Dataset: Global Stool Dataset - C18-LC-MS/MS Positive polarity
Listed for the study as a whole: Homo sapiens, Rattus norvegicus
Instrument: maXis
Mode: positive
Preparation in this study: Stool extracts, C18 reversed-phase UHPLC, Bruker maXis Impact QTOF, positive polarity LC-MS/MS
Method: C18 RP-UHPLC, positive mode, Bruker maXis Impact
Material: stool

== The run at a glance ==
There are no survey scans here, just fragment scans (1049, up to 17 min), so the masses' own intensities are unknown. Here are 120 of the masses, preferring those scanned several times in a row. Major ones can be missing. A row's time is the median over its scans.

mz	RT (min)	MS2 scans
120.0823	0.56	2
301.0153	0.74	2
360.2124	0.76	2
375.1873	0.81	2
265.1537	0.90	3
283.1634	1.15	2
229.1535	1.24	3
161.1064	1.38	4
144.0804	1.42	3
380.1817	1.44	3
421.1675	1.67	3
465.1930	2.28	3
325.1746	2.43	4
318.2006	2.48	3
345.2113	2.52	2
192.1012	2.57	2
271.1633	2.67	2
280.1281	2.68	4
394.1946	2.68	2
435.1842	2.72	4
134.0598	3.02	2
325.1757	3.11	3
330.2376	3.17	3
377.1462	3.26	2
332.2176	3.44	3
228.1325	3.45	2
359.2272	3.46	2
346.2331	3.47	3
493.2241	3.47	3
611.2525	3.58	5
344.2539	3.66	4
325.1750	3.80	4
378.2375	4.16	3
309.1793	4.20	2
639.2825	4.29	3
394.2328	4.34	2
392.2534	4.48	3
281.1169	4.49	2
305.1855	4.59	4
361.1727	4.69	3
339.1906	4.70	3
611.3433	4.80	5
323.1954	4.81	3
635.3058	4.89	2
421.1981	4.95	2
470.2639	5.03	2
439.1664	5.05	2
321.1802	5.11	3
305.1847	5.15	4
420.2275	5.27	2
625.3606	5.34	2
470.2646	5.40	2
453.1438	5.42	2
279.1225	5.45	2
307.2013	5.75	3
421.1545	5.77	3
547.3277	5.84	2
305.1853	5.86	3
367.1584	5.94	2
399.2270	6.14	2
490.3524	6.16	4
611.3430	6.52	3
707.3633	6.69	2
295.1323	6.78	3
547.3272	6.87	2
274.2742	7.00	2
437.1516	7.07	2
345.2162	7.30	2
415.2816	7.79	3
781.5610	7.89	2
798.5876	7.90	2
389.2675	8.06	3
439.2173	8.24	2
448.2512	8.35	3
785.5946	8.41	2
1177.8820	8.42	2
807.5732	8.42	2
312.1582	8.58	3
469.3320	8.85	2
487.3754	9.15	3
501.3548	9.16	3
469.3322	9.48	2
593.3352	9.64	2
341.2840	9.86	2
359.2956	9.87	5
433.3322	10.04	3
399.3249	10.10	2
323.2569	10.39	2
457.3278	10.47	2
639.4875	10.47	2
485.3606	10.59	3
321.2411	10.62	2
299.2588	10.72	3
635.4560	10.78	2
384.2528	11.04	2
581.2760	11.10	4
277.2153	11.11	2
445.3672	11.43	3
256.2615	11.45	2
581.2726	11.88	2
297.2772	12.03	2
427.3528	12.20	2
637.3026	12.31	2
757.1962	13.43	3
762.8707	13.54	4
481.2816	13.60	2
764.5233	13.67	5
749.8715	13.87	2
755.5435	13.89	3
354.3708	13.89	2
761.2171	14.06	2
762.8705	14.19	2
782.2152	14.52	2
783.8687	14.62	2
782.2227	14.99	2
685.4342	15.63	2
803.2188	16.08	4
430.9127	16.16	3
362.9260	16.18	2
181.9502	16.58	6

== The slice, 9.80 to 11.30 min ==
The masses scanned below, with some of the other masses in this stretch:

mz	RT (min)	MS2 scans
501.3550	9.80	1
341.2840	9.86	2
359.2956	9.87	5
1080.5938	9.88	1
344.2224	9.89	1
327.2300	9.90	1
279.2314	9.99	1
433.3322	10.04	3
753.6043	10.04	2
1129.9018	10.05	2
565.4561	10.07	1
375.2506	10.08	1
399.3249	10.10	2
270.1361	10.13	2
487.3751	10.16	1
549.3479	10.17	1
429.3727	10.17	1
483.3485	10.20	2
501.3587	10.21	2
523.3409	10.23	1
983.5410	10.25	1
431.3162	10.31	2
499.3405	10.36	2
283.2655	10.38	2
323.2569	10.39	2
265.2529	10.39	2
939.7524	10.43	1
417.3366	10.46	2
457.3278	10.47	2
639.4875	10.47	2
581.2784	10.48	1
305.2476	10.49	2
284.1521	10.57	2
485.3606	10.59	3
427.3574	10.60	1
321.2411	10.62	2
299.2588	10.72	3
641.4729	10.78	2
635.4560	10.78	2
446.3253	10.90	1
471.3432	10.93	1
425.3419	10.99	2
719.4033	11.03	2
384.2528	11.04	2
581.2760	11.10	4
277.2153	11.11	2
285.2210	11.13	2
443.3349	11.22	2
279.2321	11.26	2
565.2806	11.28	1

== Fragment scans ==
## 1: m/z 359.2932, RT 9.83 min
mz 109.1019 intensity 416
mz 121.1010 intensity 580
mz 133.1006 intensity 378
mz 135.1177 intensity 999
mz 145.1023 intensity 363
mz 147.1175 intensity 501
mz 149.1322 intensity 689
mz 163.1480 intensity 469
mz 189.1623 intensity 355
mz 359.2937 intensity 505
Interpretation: Neutral formula C24H40O3 ([M+H-H2O]+); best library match Lithocholic acid, SMILES CC(CCC(=O)O)C1CCC2C3CCC4CC(O)CCC4(C)C3CCC12C. Belongs to Lipids and lipid-like molecules > Steroids and steroid derivatives.
Peak assignments:
109.1019 = C8H13+
121.1010 = C9H13+
133.1006 = C10H13+
135.1177 = C10H15+
147.1175 = C11H15+
149.1322 = C11H17+
163.1480 = C12H19+
189.1623 = C14H21+
359.2937 = precursor

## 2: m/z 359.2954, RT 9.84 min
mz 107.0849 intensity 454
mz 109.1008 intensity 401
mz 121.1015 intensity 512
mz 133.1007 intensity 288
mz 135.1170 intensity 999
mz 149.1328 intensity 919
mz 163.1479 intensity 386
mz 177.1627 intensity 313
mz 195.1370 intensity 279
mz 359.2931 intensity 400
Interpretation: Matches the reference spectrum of Lithocholic acid. Formula C24H40O3, ion [M+H-H2O]+, structure CC(CCC(=O)O)C1CCC2C3CCC4CC(O)CCC4(C)C3CCC12C. Belongs to Lipids and lipid-like molecules > Steroids and steroid derivatives.
Peak assignments:
107.0849 = C8H11+
109.1008 = C8H13+
121.1015 = C9H13+
133.1007 = C10H13+
135.1170 = C10H15+
149.1328 = C11H17+
163.1479 = C12H19+
177.1627 = C13H21+
195.1370 = C12H19O2+
359.2931 = precursor

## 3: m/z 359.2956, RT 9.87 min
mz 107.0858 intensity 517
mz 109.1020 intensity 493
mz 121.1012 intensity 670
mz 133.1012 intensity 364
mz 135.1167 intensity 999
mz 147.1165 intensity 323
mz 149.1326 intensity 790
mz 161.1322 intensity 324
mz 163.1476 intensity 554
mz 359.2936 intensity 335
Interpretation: C24H40O3, seen as [M+H-H2O]+. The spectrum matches Lithocholic acid, CC(CCC(=O)O)C1CCC2C3CCC4CC(O)CCC4(C)C3CCC12C (MSI level 2). Compound class: Lipids and lipid-like molecules / Steroids and steroid derivatives.
Peak assignments:
107.0858 = C8H11+
109.1020 = C8H13+
121.1012 = C9H13+
133.1012 = C10H13+
135.1167 = C10H15+
147.1165 = C11H15+
149.1326 = C11H17+
161.1322 = C12H17+
163.1476 = C12H19+
359.2936 = precursor

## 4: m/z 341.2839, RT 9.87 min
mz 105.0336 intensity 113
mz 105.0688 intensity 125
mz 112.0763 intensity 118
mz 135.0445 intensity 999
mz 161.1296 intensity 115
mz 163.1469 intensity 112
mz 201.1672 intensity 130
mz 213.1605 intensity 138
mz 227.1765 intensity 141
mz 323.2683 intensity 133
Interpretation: The ion is C24H37O+. A better scan would help confirm this. Some main peaks are unassigned, so the spectrum may be mixed.

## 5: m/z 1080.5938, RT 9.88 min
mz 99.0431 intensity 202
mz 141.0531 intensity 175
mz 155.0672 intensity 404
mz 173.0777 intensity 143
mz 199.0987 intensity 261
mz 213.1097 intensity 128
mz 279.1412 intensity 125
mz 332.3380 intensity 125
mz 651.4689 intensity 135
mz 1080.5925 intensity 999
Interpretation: Likely formula C56H83N9O9S ([M+Na]+, ion C56H83N9NaO9S+). (p = 0.80). Likely class: Carboxylic acids and derivatives. This ion alone may not settle the call.
Peak assignments:
99.0431 = C5H7O2+
332.3380 = C17H42N5O+
1080.5925 = precursor

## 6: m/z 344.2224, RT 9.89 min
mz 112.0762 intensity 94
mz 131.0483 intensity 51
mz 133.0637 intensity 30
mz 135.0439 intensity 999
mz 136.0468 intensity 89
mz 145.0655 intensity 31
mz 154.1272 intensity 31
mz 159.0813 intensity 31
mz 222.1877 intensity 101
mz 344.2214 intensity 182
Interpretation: Level 3: C21H29NO3 | [M+H]+ | Piperolein B or isomer | O=C(CCCCCCC=Cc1ccc2c(c1)OCO2)N1CCCCC1. Class: Benzodioxoles.
Peak assignments:
112.0762 = C6H10NO+
131.0483 = C9H7O+
133.0637 = C9H9O+
135.0439 = C8H7O2+
145.0655 = C10H9O+
344.2214 = precursor

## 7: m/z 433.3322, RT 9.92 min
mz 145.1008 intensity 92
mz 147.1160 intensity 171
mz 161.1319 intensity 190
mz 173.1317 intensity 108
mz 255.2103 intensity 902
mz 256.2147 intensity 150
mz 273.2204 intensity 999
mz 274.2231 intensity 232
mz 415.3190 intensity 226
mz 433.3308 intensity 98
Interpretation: The ion is C27H45O4+. (p = 1.00).
Peak assignments:
145.1008 = C11H13+
147.1160 = C11H15+
161.1319 = C12H17+
173.1317 = C13H17+
255.2103 = C19H27+
273.2204 = C19H29O+
415.3190 = C27H43O3+
433.3308 = precursor

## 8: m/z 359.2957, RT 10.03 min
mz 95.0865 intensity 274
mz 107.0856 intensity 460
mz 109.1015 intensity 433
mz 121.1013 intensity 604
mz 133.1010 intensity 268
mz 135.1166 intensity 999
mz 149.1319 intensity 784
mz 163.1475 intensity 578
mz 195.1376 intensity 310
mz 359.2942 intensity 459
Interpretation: The ion is C24H39O2+. (p = 1.00). Likely class: Steroids and steroid derivatives.
Peak assignments:
95.0865 = C7H11+
107.0856 = C8H11+
109.1015 = C8H13+
121.1013 = C9H13+
133.1010 = C10H13+
135.1166 = C10H15+
149.1319 = C11H17+
163.1475 = C12H19+
195.1376 = C12H19O2+
359.2942 = precursor

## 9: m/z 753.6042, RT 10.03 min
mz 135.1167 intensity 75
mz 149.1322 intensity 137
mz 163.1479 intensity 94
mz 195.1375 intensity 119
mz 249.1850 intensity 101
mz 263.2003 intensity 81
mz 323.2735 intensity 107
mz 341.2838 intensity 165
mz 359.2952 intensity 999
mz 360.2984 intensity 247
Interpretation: The ion is C48H81O6+. (p = 1.00). Likely class: Steroids and steroid derivatives.
Peak assignments:
135.1167 = C10H15+
149.1322 = C11H17+
163.1479 = C12H19+
195.1375 = C12H19O2+
249.1850 = C16H25O2+
263.2003 = C17H27O2+
323.2735 = C24H35+
341.2838 = C24H37O+
359.2952 = C24H39O2+

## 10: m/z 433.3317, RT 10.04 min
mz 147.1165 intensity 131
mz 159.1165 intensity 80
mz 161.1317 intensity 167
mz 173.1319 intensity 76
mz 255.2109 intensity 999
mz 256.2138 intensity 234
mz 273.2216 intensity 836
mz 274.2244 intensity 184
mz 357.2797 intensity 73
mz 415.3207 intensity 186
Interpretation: The ion is C27H45O4+. (p = 1.00).
Peak assignments:
147.1165 = C11H15+
159.1165 = C12H15+
161.1317 = C12H17+
173.1319 = C13H17+
255.2109 = C19H27+
273.2216 = C19H29O+
357.2797 = C24H37O2+
415.3207 = C27H43O3+

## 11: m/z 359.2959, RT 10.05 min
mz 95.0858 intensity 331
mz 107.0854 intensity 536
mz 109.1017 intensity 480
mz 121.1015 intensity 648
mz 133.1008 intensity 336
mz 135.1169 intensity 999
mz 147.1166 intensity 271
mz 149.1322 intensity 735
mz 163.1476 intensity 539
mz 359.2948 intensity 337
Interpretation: The ion is C24H39O2+. (p = 1.00). Likely class: Steroids and steroid derivatives.
Peak assignments:
95.0858 = C7H11+
107.0854 = C8H11+
109.1017 = C8H13+
121.1015 = C9H13+
133.1008 = C10H13+
135.1169 = C10H15+
147.1166 = C11H15+
149.1322 = C11H17+
163.1476 = C12H19+
359.2948 = precursor

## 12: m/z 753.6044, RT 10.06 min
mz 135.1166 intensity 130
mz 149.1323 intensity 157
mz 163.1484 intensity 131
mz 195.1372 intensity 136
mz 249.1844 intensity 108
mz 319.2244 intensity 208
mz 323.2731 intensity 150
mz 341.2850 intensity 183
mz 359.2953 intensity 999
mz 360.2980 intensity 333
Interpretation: The ion is C48H81O6+. (p = 1.00). Likely class: Steroids and steroid derivatives.
Peak assignments:
135.1166 = C10H15+
149.1323 = C11H17+
163.1484 = C12H19+
195.1372 = C12H19O2+
249.1844 = C16H25O2+
319.2244 = C20H31O3+
323.2731 = C24H35+
341.2850 = C24H37O+
359.2953 = C24H39O2+

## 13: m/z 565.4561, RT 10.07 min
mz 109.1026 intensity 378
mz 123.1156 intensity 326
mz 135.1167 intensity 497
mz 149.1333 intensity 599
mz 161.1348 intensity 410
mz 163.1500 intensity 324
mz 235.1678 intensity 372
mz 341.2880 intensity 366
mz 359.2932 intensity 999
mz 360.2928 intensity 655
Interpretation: Low-mass fragments fit 149.1333 C11H17+, 135.1167 C10H15+.

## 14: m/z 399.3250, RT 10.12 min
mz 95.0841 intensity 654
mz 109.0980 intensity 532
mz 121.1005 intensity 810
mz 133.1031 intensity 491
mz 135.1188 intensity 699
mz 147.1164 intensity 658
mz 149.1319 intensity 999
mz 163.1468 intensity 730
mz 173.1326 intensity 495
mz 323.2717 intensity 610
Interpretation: The ion is C27H43O2+. (p = 1.00). Likely class: Steroids and steroid derivatives.
Peak assignments:
121.1005 = C9H13+
147.1164 = C11H15+
149.1319 = C11H17+
163.1468 = C12H19+
173.1326 = C13H17+
323.2717 = C24H35+

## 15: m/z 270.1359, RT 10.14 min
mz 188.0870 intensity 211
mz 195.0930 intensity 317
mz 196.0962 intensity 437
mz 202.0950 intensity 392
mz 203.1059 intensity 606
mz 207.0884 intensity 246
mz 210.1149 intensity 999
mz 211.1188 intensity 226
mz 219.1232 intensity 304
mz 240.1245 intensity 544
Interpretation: Losses from the precursor: CH2O to 240.1245, C2H4O2 to 210.1149.

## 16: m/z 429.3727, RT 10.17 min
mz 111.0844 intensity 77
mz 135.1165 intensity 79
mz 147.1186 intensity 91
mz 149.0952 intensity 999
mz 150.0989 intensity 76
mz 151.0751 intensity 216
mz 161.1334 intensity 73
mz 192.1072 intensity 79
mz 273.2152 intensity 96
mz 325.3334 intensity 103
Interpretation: The ion is C29H49O2+. (p = 0.92).
Peak assignments:
135.1165 = C10H15+
149.0952 = C10H13O+
151.0751 = C9H11O2+
161.1334 = C12H17+

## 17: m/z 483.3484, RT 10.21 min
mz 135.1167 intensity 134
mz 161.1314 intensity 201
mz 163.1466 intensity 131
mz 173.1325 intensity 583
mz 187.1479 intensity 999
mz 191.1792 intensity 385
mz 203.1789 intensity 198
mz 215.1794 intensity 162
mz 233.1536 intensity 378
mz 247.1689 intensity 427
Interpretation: The ion is C31H47O4+. (p = 1.00). Likely class: Prenol lipids.
Peak assignments:
135.1167 = C10H15+
161.1314 = C12H17+
173.1325 = C13H17+
187.1479 = C14H19+
191.1792 = C14H23+
203.1789 = C15H23+
215.1794 = C16H23+
233.1536 = C15H21O2+
247.1689 = C16H23O2+

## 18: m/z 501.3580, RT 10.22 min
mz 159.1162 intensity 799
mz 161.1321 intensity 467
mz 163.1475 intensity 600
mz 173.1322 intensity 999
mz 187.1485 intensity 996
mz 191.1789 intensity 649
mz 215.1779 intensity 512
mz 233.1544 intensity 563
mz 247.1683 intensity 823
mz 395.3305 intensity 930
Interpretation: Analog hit: Platanic acid | CC(=O)C1CCC2(C(=O)O)CCC3(C)C(CCC4C5(C)CCC(O)C(C)(C)C5CCC43C)C12 | [M+H]+ | delta +42.0106 | +C2H2O. 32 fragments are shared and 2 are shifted. That gives C31H48O5 ([M+H]+). The link is tentative.
Peak assignments:
159.1162 = C12H15+
161.1321 = C12H17+
163.1475 = C12H19+
173.1322 = C13H17+
187.1485 = C14H19+
191.1789 = C14H23+
215.1779 = C16H23+
233.1544 = C15H21O2+
247.1683 = C16H23O2+
395.3305 = C28H43O+

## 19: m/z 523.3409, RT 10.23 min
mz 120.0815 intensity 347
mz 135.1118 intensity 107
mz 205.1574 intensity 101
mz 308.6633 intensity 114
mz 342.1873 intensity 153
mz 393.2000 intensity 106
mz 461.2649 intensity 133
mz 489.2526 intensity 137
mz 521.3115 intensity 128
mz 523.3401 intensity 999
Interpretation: Elutes with scan 18, and together they fit one molecule, C31H48O5, as [M+H]+ there and [M+Na]+ here. Going by this scan only: Low-mass fragments fit 135.1118 C5H15N2O2+, 120.0815 C8H10N+.

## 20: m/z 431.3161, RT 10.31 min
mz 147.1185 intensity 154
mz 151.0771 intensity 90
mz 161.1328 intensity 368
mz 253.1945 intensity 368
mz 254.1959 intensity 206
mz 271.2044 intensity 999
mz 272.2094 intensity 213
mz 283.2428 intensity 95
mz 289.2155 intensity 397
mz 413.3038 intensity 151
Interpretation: Likely formula C27H42O4 ([M+H]+, ion C27H43O4+). (p = 0.86).
Ranked candidates for C27H42O4 [M+H]+:
1beta-Hydroxycrabbogenin, C=C1CCC2(OC1)OC1CC3C4CCC5CC(O)CC(O)C5(C)C4CCC3(C)C1C2C, p=0.12
CC1C2C(CC3C4CCC5CC(O)CCC5(C)C4C=CC32C)OC12CCC(C)(O)CO2, p=0.05
Nuatigenin, CC1C2C(CC3C4CC=C5CC(O)CCC5(C)C4CCC32C)OC12CCC(C)(CO)O2, p=0.04
other, p=0.79
Peak assignments:
161.1328 = C12H17+
253.1945 = C19H25+
271.2044 = C19H27O+
283.2428 = C21H31+
289.2155 = C19H29O2+
413.3038 = C27H41O3+

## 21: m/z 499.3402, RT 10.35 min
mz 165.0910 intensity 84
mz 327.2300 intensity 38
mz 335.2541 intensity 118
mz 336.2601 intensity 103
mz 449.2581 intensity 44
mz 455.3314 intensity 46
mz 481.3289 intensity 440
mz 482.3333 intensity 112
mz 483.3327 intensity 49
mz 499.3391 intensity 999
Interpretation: Likely formula C29H48O5 ([M+Na]+, ion C29H48NaO5+). (p = 0.92). Likely class: Prenol lipids. A better scan would help confirm this.
Ranked candidates for C29H48O5 [M+Na]+:
CC1=C(C)C(=O)C(CCC(C)(O)CCCC(C)CCCC(C)CCCC(C)C(=O)O)=C(C)C1=O, p=0.18
Cc1c(C)c2c(c(C)c1O)CCC(C)(CCCC(C)CCCC(C)(O)CCCC(C)C(=O)O)O2 (in silico), p=0.13
other, p=0.69
Peak assignments:
165.0910 = C10H13O2+
335.2541 = C19H36NaO3+
481.3289 = C29H46NaO4+
499.3391 = precursor

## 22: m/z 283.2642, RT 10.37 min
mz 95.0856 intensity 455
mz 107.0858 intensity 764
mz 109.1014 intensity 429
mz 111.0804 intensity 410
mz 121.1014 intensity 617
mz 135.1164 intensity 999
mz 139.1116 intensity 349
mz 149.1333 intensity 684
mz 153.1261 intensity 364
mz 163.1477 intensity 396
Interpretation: Ion formula probably C18H35O2+. This ion alone may not settle the call. (p = 0.78).
Peak assignments:
95.0856 = C7H11+
107.0858 = C8H11+
109.1014 = C8H13+
111.0804 = C7H11O+
121.1014 = C9H13+
135.1164 = C10H15+
139.1116 = C9H15O+
149.1333 = C11H17+
153.1261 = C10H17O+

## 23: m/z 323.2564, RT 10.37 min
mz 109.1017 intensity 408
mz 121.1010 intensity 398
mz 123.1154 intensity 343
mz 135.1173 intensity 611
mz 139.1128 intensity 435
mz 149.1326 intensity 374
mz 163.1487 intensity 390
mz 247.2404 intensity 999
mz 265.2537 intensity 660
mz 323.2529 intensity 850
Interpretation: Tentative formulas, best first: C20H35O3+ 0.36. Low-mass fragments fit 163.1487 C12H19+, 149.1326 C11H17+, 135.1173 C10H15+, 121.1010 C9H13+, 109.1017 C8H13+.

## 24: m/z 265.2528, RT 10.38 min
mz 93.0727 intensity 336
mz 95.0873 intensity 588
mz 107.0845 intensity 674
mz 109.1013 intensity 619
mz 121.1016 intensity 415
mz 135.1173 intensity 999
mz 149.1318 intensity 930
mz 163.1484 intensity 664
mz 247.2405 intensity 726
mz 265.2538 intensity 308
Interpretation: Likely the lipid FA 18:1 (C18H34O2, [M+H-H2O]+). (p = 0.88).
Peak assignments:
107.0845 = C8H11+
109.1013 = C8H13+
121.1016 = C9H13+
135.1173 = C10H15+
149.1318 = C11H17+
163.1484 = C12H19+
247.2405 = C18H31+
265.2538 = precursor

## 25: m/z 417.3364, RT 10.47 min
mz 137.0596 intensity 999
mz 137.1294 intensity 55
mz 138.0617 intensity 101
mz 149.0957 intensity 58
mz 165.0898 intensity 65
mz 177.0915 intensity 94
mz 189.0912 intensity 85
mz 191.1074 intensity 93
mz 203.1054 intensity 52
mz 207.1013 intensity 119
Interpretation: Ion formula probably C27H45O3+. (p = 0.88).
Peak assignments:
137.0596 = C8H9O2+
149.0957 = C10H13O+
165.0898 = C10H13O2+
177.0915 = C11H13O2+
189.0912 = C12H13O2+
191.1074 = C12H15O2+
203.1054 = C13H15O2+
207.1013 = C12H15O3+

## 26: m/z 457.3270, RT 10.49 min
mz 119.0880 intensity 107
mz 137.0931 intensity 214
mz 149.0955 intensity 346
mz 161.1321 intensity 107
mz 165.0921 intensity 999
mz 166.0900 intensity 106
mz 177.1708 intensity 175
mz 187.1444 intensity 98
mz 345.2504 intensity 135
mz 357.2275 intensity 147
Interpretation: Ion formula probably C29H45O4+. A better scan would help confirm this.

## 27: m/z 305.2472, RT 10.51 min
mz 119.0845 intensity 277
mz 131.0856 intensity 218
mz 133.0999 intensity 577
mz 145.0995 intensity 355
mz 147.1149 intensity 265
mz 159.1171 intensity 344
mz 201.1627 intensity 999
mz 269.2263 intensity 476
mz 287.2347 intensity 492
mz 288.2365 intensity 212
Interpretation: Likely formula C20H32O2 ([M+H]+, ion C20H33O2+). (p = 0.70).
Peak assignments:
119.0845 = C9H11+
131.0856 = C10H11+
133.0999 = C10H13+
159.1171 = C12H15+
201.1627 = C15H21+
269.2263 = C20H29+
287.2347 = C20H31O+

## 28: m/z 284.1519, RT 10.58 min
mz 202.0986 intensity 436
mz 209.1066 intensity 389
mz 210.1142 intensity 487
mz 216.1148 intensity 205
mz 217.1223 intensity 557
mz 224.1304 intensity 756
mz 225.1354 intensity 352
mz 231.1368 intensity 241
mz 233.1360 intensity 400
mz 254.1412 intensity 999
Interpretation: Losses from the precursor: CH2O to 254.1412, C2H4O2 to 224.1304.

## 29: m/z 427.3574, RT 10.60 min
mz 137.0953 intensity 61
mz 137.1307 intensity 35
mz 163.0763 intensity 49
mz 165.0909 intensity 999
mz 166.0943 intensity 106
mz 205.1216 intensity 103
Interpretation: Ion formula probably C29H47O2+. A better scan would help confirm this. (p = 0.89).
Peak assignments:
137.0953 = C9H13O+
163.0763 = C10H11O2+
165.0909 = C10H13O2+
205.1216 = C13H17O2+

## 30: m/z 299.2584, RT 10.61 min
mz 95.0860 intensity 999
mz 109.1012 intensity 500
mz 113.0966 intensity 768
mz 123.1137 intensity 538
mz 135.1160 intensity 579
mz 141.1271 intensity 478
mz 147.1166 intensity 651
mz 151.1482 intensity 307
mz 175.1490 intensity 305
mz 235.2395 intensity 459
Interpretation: [M+H]+ of C18H34O3; best candidate, uncertain: 10-Oxooctadecanoic acid, CCCCCCCCC(=O)CCCCCCCCC(=O)O. A better scan would help confirm this. (p = 0.57).
Ranked candidates for C18H34O3 [M+H]+:
10-Oxooctadecanoic acid, CCCCCCCCC(=O)CCCCCCCCC(=O)O, p=0.57
FA 18:1+1O, CCCCCCCCC1OC1CCCCCCCC(=O)O, p=0.03
other, p=0.40
Peak assignments:
95.0860 = C7H11+
109.1012 = C8H13+
113.0966 = C7H13O+
135.1160 = C10H15+
141.1271 = C9H17O+
147.1166 = C11H15+
151.1482 = C11H19+

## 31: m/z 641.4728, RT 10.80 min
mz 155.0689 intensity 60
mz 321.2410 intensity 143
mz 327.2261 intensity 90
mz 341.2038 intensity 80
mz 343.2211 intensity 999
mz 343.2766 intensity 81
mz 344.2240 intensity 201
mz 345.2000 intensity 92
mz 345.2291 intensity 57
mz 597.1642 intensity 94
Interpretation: Ion formula probably C38H66NaO6+. A better scan would help confirm this.

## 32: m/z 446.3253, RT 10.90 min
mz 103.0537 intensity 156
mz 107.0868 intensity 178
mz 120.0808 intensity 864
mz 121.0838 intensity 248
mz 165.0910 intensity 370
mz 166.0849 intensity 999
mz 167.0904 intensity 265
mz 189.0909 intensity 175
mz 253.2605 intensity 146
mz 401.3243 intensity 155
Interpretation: The ion is C27H44NO4+. Some main peaks are unassigned, so the spectrum may be mixed.

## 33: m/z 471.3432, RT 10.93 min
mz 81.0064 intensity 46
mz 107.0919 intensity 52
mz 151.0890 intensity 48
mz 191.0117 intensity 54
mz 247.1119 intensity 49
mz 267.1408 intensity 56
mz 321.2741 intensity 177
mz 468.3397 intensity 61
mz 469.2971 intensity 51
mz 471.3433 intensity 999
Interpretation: Ion formula probably C30H47O4+. A better scan would help confirm this.

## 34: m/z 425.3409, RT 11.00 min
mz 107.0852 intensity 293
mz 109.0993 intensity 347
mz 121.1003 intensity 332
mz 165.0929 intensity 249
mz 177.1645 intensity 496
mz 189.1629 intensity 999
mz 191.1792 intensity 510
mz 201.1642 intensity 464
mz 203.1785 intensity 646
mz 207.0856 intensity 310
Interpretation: Ion formula probably C29H45O2+. This ion alone may not settle the call.

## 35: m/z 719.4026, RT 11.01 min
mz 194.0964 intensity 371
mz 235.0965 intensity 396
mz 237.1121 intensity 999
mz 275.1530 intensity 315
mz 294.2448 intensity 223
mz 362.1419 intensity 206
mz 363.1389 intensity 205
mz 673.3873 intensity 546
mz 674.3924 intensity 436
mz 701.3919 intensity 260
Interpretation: C38H52FN8O5+ fits the precursor's mass; [M+H]+ of C38H51FN8O5. Structure not assigned.
Peak assignments:
294.2448 = C15H33FNO3+
701.3919 = C38H50FN8O4+

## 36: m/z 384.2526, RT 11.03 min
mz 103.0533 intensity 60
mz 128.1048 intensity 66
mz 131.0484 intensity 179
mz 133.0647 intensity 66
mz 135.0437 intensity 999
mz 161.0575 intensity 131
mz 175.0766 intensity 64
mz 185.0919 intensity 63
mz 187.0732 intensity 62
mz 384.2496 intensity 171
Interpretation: The ion is C24H34NO3+. A better scan would help confirm this. (p = 0.94).
Peak assignments:
103.0533 = C8H7+
131.0484 = C9H7O+
133.0647 = C9H9O+
135.0437 = C8H7O2+
384.2496 = precursor

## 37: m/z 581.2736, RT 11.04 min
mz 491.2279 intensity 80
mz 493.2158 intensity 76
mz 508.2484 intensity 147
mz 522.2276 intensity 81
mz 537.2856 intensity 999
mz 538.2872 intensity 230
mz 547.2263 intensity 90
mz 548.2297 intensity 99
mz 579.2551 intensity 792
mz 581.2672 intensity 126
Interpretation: Likely formula C34H36N4O5 ([M+H]+, ion C34H37N4O5+). (p = 0.83). Likely class: Tetrapyrroles and derivatives. A better scan would help confirm this.
Ranked candidates for C34H36N4O5 [M+H]+:
C=Cc1c2[nH]c(c1C)C=C1NC(=C3c4[nH]c(c(C)c4C(=O)C3C(=O)O)C=c3[nH]c(c(C)c3CC)=C2)C(CCC(=O)O)C1C, p=0.36
C=Cc1c(C)c2cc3nc(c(CC(=O)O)c4[nH]c(cc5nc(cc1[nH]2)C(C)=C5CC)c(C)c4C(=O)O)C(CCC=O)C3C, p=0.07
CCC1=C(C)c2cc3nc(cc4[nH]c(c5c6[nH]c(cc1n2)c(C)c6C(=O)OC5=O)C(CCC(=O)O)C4C)C(C)=C3C(C)C, p=0.06
other, p=0.51
Peak assignments:
491.2279 = C27H31N4O5+
508.2484 = C33H34NO4+
522.2276 = C33H32NO5+
537.2856 = C33H37N4O3+

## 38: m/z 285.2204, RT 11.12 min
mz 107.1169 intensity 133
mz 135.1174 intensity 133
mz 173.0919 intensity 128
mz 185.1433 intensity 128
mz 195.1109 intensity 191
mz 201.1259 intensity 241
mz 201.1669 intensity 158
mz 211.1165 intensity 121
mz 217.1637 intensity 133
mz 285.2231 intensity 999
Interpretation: Ion formula probably C20H29O+. Some main peaks are unassigned, so the spectrum may be mixed.

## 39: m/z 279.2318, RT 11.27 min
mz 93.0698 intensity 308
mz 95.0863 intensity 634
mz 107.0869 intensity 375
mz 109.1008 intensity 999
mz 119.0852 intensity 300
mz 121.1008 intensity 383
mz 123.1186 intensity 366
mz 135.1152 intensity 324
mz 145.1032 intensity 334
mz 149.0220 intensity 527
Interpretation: The ion is C18H31O2+. (p = 1.00).
Peak assignments:
93.0698 = C7H9+
95.0863 = C7H11+
109.1008 = C8H13+
119.0852 = C9H11+
121.1008 = C9H13+

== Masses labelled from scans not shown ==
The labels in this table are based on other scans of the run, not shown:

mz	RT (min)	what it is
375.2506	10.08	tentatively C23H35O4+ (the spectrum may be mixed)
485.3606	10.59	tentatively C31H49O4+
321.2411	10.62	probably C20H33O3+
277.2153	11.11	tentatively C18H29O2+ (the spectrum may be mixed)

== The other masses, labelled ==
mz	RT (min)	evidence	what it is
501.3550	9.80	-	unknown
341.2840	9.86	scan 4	probably C24H37O+ (the spectrum may be mixed)
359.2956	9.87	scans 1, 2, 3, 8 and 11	putatively Lithocholic acid, C24H40O3 [M+H-H2O]+
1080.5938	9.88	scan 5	probably C56H83N9O9S [M+Na]+
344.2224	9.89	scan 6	tentatively Piperolein B or an isomer, C21H29NO3 [M+H]+
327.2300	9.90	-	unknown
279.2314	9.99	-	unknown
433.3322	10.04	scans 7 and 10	C27H45O4+
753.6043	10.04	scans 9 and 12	C48H81O6+
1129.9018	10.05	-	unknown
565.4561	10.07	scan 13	unknown
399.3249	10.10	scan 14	C27H43O2+
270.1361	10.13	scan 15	unknown
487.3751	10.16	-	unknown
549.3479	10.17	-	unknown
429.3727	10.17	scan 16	C29H49O2+
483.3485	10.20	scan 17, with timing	probably [M+H-H2O]+ of the molecule that gives 501.3587 (C31H48O5)
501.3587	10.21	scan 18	probably C31H48O5 [M+H]+
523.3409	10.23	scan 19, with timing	probably [M+Na]+ of the molecule that gives 501.3587 (C31H48O5)
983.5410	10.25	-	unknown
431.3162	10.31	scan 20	probably C27H42O4 [M+H]+
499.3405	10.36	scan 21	probably C29H48O5 [M+Na]+
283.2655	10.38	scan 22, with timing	probably [M+H]+ of the molecule that gives 265.2529 (likely FA 18:1)
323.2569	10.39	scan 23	unknown
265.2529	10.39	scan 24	likely FA 18:1, C18H34O2 [M+H-H2O]+
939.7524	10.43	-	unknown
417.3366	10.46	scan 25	tentatively C27H45O3+
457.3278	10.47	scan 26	tentatively C29H45O4+
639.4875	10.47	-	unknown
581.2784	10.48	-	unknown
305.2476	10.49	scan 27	probably C20H32O2 [M+H]+
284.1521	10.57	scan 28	unknown
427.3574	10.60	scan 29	tentatively C29H47O2+
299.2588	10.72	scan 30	tentatively 10-Oxooctadecanoic acid, C18H34O3 [M+H]+
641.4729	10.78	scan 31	tentatively C38H66NaO6+
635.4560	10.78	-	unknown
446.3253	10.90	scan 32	probably C27H44NO4+ (the spectrum may be mixed)
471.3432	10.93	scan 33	tentatively C30H47O4+
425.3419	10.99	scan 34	tentatively C29H45O2+
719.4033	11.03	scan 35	probably C38H51FN8O5 [M+H]+
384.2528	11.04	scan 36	probably C24H34NO3+
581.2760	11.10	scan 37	probably C34H36N4O5 [M+H]+
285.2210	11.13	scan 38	tentatively C20H29O+ (the spectrum may be mixed)
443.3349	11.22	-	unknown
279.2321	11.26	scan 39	C18H31O2+
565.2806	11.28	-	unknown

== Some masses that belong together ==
- At 10.21 min, 3 masses probably come from one molecule, C31H48O5: 501.3587 [M+H]+, 523.3409 [M+Na]+ and 483.3485 [M+H-H2O]+.
- At 10.39 min, 2 masses probably come from one molecule, likely FA 18:1 (C18H34O2): 265.2529 [M+H-H2O]+ and 283.2655 [M+H]+.